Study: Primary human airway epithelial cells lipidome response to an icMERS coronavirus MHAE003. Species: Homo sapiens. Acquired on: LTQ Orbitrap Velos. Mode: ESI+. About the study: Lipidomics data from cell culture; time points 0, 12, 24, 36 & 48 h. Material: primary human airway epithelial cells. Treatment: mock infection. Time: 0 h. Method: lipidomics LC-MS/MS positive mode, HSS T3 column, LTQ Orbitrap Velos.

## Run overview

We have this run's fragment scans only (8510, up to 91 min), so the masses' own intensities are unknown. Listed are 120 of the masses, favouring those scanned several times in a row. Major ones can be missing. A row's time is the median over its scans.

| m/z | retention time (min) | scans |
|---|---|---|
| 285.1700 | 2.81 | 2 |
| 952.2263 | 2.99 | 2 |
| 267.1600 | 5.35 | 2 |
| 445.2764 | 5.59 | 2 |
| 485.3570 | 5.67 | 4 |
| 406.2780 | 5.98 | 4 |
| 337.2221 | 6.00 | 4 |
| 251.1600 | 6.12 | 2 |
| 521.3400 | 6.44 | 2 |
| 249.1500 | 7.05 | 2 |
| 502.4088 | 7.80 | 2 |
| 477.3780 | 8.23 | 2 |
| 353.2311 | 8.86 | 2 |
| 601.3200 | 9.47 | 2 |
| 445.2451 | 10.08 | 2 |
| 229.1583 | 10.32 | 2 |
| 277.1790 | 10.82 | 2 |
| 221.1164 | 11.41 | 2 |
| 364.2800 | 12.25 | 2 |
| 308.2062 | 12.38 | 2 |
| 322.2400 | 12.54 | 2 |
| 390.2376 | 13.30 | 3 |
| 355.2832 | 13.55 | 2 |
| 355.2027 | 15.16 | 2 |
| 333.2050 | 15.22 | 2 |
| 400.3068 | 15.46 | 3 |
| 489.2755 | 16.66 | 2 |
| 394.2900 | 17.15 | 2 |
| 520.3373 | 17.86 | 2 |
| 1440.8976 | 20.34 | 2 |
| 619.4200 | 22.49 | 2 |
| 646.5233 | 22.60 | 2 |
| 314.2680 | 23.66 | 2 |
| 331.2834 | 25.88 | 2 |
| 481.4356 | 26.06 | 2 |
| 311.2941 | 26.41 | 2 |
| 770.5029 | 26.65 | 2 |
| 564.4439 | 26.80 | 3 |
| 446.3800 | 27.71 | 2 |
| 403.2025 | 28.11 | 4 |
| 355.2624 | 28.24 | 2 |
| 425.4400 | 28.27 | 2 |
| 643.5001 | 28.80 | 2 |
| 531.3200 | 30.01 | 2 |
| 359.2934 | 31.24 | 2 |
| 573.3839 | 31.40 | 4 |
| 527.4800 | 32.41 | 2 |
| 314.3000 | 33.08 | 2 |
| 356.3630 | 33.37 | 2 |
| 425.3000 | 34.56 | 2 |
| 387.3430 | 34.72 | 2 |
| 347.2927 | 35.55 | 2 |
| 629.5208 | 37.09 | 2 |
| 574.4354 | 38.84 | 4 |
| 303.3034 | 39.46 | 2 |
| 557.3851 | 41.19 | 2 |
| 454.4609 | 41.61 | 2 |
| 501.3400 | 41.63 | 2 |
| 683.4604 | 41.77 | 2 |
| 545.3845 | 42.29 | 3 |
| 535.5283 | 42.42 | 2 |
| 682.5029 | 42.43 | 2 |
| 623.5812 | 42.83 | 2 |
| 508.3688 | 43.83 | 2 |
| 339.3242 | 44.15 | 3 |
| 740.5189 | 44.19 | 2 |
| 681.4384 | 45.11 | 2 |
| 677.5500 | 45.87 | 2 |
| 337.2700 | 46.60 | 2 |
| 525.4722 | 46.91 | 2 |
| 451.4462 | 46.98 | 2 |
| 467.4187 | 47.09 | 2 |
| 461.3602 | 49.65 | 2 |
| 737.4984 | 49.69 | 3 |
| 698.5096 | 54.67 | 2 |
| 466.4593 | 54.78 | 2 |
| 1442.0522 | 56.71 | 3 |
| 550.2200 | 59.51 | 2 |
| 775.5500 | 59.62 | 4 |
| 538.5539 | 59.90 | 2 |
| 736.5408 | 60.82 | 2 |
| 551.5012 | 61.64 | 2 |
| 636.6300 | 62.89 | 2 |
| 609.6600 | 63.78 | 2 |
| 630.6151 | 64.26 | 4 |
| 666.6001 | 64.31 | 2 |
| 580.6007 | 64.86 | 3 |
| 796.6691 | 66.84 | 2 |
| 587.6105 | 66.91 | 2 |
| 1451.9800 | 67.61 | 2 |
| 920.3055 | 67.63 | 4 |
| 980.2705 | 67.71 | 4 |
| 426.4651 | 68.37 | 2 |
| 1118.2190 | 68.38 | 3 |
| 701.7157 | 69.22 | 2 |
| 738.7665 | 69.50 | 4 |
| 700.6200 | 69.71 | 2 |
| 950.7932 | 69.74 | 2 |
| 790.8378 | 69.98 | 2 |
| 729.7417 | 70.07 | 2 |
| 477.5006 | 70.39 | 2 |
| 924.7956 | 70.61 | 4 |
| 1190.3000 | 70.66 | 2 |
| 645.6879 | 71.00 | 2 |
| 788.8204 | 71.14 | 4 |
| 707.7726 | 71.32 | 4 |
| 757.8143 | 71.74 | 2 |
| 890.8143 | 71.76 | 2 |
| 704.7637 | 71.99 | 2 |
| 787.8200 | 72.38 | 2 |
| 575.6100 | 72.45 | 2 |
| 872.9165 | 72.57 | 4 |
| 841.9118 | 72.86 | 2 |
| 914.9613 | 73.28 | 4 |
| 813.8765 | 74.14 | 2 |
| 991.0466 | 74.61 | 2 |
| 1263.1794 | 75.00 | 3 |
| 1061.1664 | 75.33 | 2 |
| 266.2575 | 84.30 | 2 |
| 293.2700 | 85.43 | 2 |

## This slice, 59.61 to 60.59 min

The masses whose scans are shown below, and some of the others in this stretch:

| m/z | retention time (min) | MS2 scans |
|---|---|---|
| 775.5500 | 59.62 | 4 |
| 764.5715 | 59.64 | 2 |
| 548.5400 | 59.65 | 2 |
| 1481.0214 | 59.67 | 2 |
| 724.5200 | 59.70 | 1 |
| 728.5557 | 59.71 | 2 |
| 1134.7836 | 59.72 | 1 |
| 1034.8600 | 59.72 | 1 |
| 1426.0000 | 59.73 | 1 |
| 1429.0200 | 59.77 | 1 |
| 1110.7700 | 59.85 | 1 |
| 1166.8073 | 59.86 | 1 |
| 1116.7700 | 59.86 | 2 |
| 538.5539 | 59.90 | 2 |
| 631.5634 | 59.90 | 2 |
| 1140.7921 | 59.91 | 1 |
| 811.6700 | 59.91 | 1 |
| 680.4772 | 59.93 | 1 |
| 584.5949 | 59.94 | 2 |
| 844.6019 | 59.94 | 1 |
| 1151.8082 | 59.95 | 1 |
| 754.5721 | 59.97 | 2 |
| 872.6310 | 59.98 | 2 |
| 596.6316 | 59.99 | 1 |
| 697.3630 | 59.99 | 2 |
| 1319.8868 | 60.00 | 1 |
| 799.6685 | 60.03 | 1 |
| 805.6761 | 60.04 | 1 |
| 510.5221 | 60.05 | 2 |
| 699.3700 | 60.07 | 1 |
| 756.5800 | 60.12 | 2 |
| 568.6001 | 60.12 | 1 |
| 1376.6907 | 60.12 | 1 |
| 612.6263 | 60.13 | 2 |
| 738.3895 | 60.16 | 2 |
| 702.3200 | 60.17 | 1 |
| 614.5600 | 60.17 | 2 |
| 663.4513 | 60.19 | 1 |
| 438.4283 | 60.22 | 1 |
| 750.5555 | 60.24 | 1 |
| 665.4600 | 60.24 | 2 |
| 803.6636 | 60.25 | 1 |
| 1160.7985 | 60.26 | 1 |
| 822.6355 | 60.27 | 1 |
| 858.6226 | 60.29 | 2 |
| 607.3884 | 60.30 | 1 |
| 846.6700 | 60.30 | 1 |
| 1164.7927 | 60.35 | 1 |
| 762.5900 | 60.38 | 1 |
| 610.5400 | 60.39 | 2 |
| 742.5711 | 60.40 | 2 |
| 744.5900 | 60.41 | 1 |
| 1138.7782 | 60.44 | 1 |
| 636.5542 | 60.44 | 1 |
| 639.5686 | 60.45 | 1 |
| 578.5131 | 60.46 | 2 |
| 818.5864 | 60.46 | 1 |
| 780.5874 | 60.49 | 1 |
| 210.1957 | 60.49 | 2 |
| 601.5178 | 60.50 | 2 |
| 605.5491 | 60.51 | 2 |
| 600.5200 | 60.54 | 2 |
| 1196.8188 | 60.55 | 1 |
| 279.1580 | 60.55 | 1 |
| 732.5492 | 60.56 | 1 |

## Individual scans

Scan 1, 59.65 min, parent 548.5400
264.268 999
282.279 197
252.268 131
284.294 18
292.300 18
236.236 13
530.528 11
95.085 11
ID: Fragments are those of a ceramide. Mass fits Cer 18:1;O2/18:0, C36H71NO3, as [M+H-H2O]+.
Annotated peaks:
- 252.268: C17H34N+
- 264.268: C18H34N+
- 282.279: C18H36NO+

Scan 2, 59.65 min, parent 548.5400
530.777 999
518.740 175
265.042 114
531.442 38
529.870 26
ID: Composition C36H70NO2+; not identified further. A better scan would help confirm this. Some main peaks are unassigned, so the spectrum may be mixed.

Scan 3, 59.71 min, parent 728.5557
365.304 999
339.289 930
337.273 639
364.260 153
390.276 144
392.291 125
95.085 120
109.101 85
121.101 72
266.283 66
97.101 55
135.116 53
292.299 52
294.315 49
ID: C41H79NO7P+; most likely C41H78NO7P as [M+H]+. No structure assigned. Class: Glycerophospholipids.
Annotated peaks:
- 95.085: C7H11+
- 97.101: C7H13+
- 109.101: C8H13+
- 121.101: C9H13+
- 135.116: C10H15+
- 266.283: C18H36N+
- 292.299: C20H38N+
- 294.315: C20H40N+
- 337.273: C21H37O3+
- 339.289: C21H39O3+
- 364.260: C18H39NO4P+
- 365.304: C23H41O3+

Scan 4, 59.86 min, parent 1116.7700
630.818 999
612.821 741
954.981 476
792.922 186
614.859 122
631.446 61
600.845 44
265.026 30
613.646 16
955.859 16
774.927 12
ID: Tentative composition C60H110NO17+. A better scan would help confirm this. Some main peaks are unassigned, so the spectrum may be mixed.

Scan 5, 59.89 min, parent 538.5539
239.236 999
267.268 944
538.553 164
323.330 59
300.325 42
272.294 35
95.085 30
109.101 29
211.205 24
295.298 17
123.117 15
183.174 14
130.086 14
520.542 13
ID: Composition C35H72NO2+; not identified further.
Annotated peaks:
- 239.236: C16H31O+
- 267.268: C18H35O+
- 300.325: C19H42NO+
- 323.330: C22H43O+
- 538.553: C35H72NO2+ (precursor)

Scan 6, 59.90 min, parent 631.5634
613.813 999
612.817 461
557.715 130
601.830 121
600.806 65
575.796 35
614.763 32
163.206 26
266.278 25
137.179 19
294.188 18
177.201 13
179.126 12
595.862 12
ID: Reads as inorganic or metal-containing ion. A better scan would help confirm this.

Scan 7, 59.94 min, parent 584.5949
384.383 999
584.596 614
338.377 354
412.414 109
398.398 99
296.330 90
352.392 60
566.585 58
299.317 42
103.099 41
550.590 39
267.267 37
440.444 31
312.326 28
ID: Tentative composition C37H78NO3+.
Annotated peaks:
- 296.330: C20H42N+
- 338.377: C23H48N+
- 352.392: C24H50N+
- 384.383: C24H50NO2+
- 398.398: C25H52NO2+ (loss of C12H26O)
- 412.414: C26H54NO2+ (loss of C11H24O)
- 566.585: C37H76NO2+ (loss of H2O)
- 584.596: C37H78NO3+ (precursor)

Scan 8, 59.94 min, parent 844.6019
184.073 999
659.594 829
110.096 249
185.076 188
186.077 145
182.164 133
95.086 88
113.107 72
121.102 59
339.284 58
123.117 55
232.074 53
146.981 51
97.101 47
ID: C46H87NO10P+; most likely C46H86NO10P as [M+H]+. No structure assigned. Class: Glycerophospholipids.
Annotated peaks:
- 95.086: C7H11+
- 97.101: C7H13+
- 110.096: C7H12N+
- 121.102: C9H13+
- 123.117: C9H15+
- 184.073: C5H15NO4P+
- 659.594: C43H79O4+ (loss of C3H8NO6P)

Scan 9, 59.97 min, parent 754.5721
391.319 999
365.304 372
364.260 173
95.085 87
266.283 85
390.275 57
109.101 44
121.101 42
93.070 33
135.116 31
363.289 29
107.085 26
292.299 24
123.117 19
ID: Composition C43H81NO7P+; not identified further. Class: Glycerophospholipids.
Annotated peaks:
- 95.085: C7H11+
- 109.101: C8H13+
- 121.101: C9H13+
- 266.283: C18H36N+
- 364.260: C18H39NO4P+
- 365.304: C23H41O3+
- 390.275: C20H41NO4P+
- 391.319: C25H43O3+

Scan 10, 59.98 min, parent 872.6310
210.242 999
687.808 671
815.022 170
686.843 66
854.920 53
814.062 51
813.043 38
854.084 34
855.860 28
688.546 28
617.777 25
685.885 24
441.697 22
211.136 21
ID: Tentative composition C48H91NO10P+. A better scan would help confirm this. Some main peaks are unassigned, so the spectrum may be mixed.

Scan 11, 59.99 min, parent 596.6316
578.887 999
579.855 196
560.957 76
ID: Tentative composition C39H82NO2+.

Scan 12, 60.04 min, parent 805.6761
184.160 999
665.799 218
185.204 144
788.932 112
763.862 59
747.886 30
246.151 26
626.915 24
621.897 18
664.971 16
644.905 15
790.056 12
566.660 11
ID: Tentative composition C45H94N2O7P+. A better scan would help confirm this. Some main peaks are unassigned, so the spectrum may be mixed.

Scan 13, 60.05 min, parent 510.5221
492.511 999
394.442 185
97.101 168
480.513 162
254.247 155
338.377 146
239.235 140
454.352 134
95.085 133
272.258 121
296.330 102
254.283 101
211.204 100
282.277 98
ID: Composition C33H68NO2+; not identified further.
Candidates for C33H67NO2 [M+H]+, with the chance of each:
- 33-aminotritriacontanoic acid, NCCCCCCCCCCCCCCCCCCCCCCCCCCCCCCCCC(=O)O (0.10)
- none of these (0.90)
Annotated peaks:
- 95.085: C7H11+
- 97.101: C7H13+
- 254.247: C16H32NO+
- 254.283: C17H36N+
- 272.258: C16H34NO2+
- 282.277: C18H36NO+
- 296.330: C20H42N+
- 338.377: C23H48N+ (loss of C10H20O2)
- 394.442: C27H56N+ (loss of C6H12O2)
- 480.513: C32H66NO+ (loss of CH2O)
- 492.511: C33H66NO+ (loss of H2O)

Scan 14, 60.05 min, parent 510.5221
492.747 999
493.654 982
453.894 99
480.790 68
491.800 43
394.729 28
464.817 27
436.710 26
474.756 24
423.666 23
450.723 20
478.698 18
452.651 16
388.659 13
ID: Tentative composition C33H68NO2+. Some main peaks are unassigned, so the spectrum may be mixed.

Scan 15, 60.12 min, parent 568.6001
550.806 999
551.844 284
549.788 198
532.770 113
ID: Tentative composition C37H78NO2+.

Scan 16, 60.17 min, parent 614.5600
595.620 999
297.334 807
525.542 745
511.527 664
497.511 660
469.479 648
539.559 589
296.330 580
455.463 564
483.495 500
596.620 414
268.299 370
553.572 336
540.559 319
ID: Mass differences fit C2H2O3 to 540.559.

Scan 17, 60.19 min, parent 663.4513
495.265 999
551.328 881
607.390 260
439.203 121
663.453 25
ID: Likely Tris(2,4-di-tert-butylphenyl)phosphate, CC(C)(C)c1ccc(OP(=O)(Oc2ccc(C(C)(C)C)cc2C(C)(C)C)Oc2ccc(C(C)(C)C)cc2C(C)(C)C)c(C(C)(C)C)c1 (C42H63O4P, [M+H]+). Class: Organic phosphoric acids and derivatives.
Candidates for C42H63O4P [M+H]+, with the chance of each:
- Tris(2,4-di-tert-butylphenyl)phosphate, CC(C)(C)c1ccc(OP(=O)(Oc2ccc(C(C)(C)C)cc2C(C)(C)C)Oc2ccc(C(C)(C)C)cc2C(C)(C)C)c(C(C)(C)C)c1 (0.80)
- tris(3,5-ditert-butylphenyl) phosphate, CC(C)(C)c1cc(OP(=O)(Oc2cc(C(C)(C)C)cc(C(C)(C)C)c2)Oc2cc(C(C)(C)C)cc(C(C)(C)C)c2)cc(C(C)(C)C)c1 (0.04)
- none of these (0.16)
Annotated peaks:
- 439.203: C26H32O4P+
- 495.265: C30H40O4P+ (loss of C12H24)
- 551.328: C34H48O4P+ (loss of C8H16)
- 607.390: C38H56O4P+ (loss of C4H8)
- 663.453: C42H64O4P+ (precursor)

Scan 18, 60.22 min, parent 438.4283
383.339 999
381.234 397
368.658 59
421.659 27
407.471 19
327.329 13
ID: Tentative composition C28H56NO2+. A better scan would help confirm this.

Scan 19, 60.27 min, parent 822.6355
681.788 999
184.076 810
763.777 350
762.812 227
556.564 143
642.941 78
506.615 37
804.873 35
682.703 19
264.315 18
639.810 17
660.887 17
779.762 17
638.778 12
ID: Tentative composition C48H89NO7P+. Some main peaks are unassigned, so the spectrum may be mixed.

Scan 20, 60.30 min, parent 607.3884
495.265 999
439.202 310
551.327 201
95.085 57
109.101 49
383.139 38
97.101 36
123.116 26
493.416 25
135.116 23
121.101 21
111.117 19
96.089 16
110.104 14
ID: C38H56O4P+; most likely C38H55O4P as [M+H]+. No structure assigned.
Candidates for C38H55O4P [M+H]+, with the chance of each:
- CC(C)(C)c1ccc(OP(=O)(Oc2ccc(C(C)(C)C)cc2C(C)(C)C)Oc2ccc(C(C)(C)C)cc2C(C)(C)C)cc1 (in silico) (0.15)
- (2-tert-butylphenyl) bis(2,4-ditert-butylphenyl) phosphate, CC(C)(C)c1ccc(OP(=O)(Oc2ccccc2C(C)(C)C)Oc2ccc(C(C)(C)C)cc2C(C)(C)C)c(C(C)(C)C)c1 (0.06)
- none of these (0.79)
Annotated peaks:
- 95.085: C7H11+
- 109.101: C8H13+
- 439.202: C26H32O4P+ (loss of C12H24)
- 495.265: C30H40O4P+ (loss of C8H16)
- 551.327: C34H48O4P+ (loss of C4H8)

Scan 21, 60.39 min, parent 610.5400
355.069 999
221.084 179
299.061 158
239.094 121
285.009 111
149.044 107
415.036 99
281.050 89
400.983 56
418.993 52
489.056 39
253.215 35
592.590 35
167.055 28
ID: Reads as siloxane background ion.

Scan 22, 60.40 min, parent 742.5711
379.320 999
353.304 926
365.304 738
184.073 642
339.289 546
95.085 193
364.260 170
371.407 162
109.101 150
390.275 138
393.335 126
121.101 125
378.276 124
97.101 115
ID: Level 3: PC O-34:3 | C42H80NO7P | [M+H]+. Sum composition; the individual chains are not resolved.
Annotated peaks:
- 95.085: C7H11+
- 97.101: C7H13+
- 109.101: C8H13+
- 121.101: C9H13+
- 184.073: C5H15NO4P+
- 339.289: C21H39O3+
- 353.304: C22H41O3+
- 365.304: C23H41O3+
- 379.320: C24H43O3+
- 390.275: C20H41NO4P+
- 393.335: C25H45O3+

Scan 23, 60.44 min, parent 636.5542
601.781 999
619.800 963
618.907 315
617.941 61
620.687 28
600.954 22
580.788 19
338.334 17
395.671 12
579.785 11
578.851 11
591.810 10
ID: Composition C39H74NO5+; not identified further. A better scan would help confirm this. Some main peaks are unassigned, so the spectrum may be mixed.

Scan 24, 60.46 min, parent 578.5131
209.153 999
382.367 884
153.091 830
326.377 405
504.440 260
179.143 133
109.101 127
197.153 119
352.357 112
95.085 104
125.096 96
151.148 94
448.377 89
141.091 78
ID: Composition C36H68NO4+; not identified further.
Annotated peaks:
- 95.085: C7H11+
- 109.101: C8H13+
- 125.096: C8H13O+
- 141.091: C8H13O2+
- 151.148: C11H19+
- 153.091: C9H13O2+
- 179.143: C12H19O+
- 197.153: C12H21O2+
- 209.153: C13H21O2+
- 326.377: C22H48N+
- 352.357: C23H46NO+
- 382.367: C24H48NO2+ (loss of C12H20O2)
- 448.377: C28H50NO3+ (loss of C8H18O)
- 504.440: C32H58NO3+ (loss of C4H10O)

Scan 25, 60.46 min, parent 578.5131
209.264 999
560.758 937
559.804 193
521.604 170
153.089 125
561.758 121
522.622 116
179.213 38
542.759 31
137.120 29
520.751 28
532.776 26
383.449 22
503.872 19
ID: Composition C36H68NO4+; not identified further. A better scan would help confirm this.

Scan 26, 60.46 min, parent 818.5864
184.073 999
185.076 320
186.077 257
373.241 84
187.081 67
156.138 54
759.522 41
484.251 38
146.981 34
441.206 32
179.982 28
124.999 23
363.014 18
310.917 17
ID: A weak lead: PC 36:2;O2, C44H84NO10P, [M+H]+. The call may need more than this one scan.
Annotated peaks:
- 156.138: C9H18NO+
- 184.073: C5H15NO4P+

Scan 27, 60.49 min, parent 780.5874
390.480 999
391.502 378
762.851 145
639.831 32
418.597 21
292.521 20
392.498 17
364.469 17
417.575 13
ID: Composition C45H83NO7P+; not identified further. A better scan would help confirm this. Some main peaks are unassigned, so the spectrum may be mixed.

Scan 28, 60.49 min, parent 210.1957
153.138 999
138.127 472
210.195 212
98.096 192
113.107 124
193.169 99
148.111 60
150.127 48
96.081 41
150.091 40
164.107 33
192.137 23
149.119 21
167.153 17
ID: C12H24N3+; most likely C12H23N3 as [M+H]+. No structure assigned.
Annotated peaks:
- 96.081: C6H10N+ (loss of C6H14N2)
- 98.096: C6H12N+ (loss of C6H12N2)
- 113.107: C6H13N2+ (loss of C6H11N)
- 138.127: C9H16N+ (loss of C3H8N2)
- 150.127: C10H16N+ (loss of C2H8N2)
- 153.138: C9H17N2+ (loss of C3H7N)
- 193.169: C12H21N2+ (loss of NH3)
- 210.195: C12H24N3+ (precursor)

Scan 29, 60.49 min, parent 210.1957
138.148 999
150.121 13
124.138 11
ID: Composition C12H24N3+; not identified further. A better scan would help confirm this. Some main peaks are unassigned, so the spectrum may be mixed.

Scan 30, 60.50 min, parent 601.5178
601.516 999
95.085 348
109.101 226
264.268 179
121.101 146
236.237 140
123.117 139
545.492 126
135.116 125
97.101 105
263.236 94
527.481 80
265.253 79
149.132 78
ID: C39H69O4+; most likely C39H70O5 as [M+H-H2O]+. No structure assigned.
Annotated peaks:
- 95.085: C7H11+
- 97.101: C7H13+
- 109.101: C8H13+
- 121.101: C9H13+
- 123.117: C9H15+
- 135.116: C10H15+
- 149.132: C11H17+
- 263.236: C18H31O+
- 265.253: C18H33O+
- 527.481: C36H63O2+ (loss of C3H6O2)
- 545.492: C36H65O3+ (loss of C3H4O)
- 601.516: C39H69O4+ (precursor)

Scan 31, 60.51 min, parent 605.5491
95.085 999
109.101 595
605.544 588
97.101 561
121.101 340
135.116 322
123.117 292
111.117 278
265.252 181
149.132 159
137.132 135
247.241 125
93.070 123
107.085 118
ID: C39H73O4+; most likely C39H74O5 as [M+H-H2O]+. No structure assigned. Class: Glycerolipids.
Annotated peaks:
- 93.070: C7H9+
- 95.085: C7H11+
- 97.101: C7H13+
- 107.085: C8H11+
- 109.101: C8H13+
- 111.117: C8H15+
- 121.101: C9H13+
- 123.117: C9H15+
- 135.116: C10H15+
- 137.132: C10H17+
- 149.132: C11H17+
- 247.241: C18H31+
- 265.252: C18H33O+
- 605.544: C39H73O4+ (precursor)

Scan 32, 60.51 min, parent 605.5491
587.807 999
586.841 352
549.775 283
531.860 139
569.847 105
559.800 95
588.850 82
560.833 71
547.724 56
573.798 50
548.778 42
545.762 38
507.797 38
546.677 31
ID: Composition C39H73O4+; not identified further. A better scan would help confirm this.

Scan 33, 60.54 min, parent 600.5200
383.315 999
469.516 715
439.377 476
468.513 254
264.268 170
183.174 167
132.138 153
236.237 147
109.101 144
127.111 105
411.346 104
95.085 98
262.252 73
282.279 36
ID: Composition C35H70NO6+; not identified further. Class: Glycerolipids.
Annotated peaks:
- 95.085: C7H11+
- 109.101: C8H13+
- 127.111: C8H15O+
- 183.174: C12H23O+
- 236.237: C16H30N+
- 262.252: C18H32N+
- 264.268: C18H34N+
- 383.315: C23H43O4+
- 411.346: C25H47O4+ (loss of C10H23NO2)
- 439.377: C27H51O4+ (loss of C8H19NO2)
- 468.513: C31H66NO+ (loss of C4H4O5)

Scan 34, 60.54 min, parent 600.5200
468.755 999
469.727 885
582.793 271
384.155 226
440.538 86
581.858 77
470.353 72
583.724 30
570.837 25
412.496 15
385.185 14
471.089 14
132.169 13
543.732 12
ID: Composition C35H70NO6+; not identified further. A better scan would help confirm this. Some main peaks are unassigned, so the spectrum may be mixed.

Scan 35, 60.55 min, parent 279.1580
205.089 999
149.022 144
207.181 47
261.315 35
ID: C16H23O4+; most likely C16H22O4 as [M+H]+. No structure assigned. Some main peaks are unassigned, so the spectrum may be mixed.

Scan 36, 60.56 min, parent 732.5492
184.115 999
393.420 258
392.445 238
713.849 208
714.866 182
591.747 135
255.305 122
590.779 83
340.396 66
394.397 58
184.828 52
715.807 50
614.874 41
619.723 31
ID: Tentative composition C40H79NO8P+. A better scan would help confirm this. Some main peaks are unassigned, so the spectrum may be mixed.

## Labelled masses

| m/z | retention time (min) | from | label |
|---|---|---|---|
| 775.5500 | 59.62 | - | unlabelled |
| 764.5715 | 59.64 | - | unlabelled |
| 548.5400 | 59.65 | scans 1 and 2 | Cer 18:1;O2/18:0, C36H71NO3 [M+H-H2O]+ |
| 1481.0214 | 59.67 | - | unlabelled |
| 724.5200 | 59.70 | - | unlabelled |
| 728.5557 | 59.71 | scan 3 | probably C41H78NO7P [M+H]+ |
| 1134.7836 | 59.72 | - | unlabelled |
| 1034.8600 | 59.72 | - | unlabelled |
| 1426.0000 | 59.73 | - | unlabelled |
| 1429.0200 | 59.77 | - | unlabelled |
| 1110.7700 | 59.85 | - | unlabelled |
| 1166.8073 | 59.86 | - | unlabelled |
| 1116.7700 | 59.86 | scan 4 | tentatively C60H110NO17+ (the spectrum may be mixed) |
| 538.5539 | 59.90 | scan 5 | C35H72NO2+ |
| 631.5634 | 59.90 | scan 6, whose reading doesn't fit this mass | unlabelled |
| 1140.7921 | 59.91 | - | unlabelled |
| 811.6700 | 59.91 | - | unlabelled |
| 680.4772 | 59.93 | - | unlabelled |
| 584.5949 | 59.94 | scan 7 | tentatively C37H78NO3+ |
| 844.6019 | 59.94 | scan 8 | probably C46H86NO10P [M+H]+ |
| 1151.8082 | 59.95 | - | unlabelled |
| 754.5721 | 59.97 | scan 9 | C43H81NO7P+ |
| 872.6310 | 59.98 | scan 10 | tentatively C48H91NO10P+ (the spectrum may be mixed) |
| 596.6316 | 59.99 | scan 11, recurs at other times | tentatively C39H82NO2+ (perhaps background, or a peak's tail) |
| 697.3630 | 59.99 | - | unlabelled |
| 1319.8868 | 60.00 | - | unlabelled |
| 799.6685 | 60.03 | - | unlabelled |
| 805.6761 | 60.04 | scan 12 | tentatively C45H94N2O7P+ (the spectrum may be mixed) |
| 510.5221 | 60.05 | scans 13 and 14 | C33H68NO2+ |
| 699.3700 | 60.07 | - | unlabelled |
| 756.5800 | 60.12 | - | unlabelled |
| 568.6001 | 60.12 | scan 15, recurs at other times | tentatively C37H78NO2+ (perhaps background, or a peak's tail) |
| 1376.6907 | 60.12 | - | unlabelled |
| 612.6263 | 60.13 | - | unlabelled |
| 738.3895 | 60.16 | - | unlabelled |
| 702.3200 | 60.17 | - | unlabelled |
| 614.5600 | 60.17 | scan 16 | unlabelled |
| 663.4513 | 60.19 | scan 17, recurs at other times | likely Tris(2,4-di-tert-butylphenyl)phosphate, C42H63O4P [M+H]+, usually a lab contaminant (perhaps background, or a peak's tail) |
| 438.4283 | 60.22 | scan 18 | tentatively C28H56NO2+ |
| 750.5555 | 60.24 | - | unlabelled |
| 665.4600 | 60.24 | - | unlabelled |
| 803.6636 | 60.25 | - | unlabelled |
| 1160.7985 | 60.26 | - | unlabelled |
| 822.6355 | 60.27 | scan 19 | tentatively C48H89NO7P+ (the spectrum may be mixed) |
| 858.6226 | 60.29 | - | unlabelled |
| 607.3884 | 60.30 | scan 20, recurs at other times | probably C38H55O4P [M+H]+ (perhaps background, or a peak's tail) |
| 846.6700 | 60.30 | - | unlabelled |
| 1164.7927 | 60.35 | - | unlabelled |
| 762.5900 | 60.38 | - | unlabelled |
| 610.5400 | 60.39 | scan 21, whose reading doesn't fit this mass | unlabelled |
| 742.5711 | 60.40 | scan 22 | PC O-34:3, C42H80NO7P [M+H]+ |
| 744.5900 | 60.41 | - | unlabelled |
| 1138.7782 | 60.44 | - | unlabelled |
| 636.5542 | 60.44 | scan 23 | probably C39H74NO5+ (the spectrum may be mixed) |
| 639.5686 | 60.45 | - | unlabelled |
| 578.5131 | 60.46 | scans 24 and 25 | C36H68NO4+ |
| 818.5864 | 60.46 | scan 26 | tentatively PC 36:2;O2, C44H84NO10P [M+H]+ |
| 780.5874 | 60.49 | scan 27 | probably C45H83NO7P+ (the spectrum may be mixed) |
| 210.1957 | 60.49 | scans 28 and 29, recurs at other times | probably C12H23N3 [M+H]+ (perhaps background, or a peak's tail) |
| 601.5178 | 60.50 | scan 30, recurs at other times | probably C39H70O5 [M+H-H2O]+ (perhaps background, or a peak's tail) |
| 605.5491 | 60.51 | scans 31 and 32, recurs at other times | probably C39H74O5 [M+H-H2O]+ (perhaps background, or a peak's tail) |
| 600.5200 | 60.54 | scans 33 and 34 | C35H70NO6+ |
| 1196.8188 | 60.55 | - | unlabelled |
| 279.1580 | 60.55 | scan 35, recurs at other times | probably C16H22O4 [M+H]+ (the spectrum may be mixed) (perhaps background, or a peak's tail) |
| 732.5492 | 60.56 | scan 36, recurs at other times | tentatively C40H79NO8P+ (the spectrum may be mixed) (perhaps background, or a peak's tail) |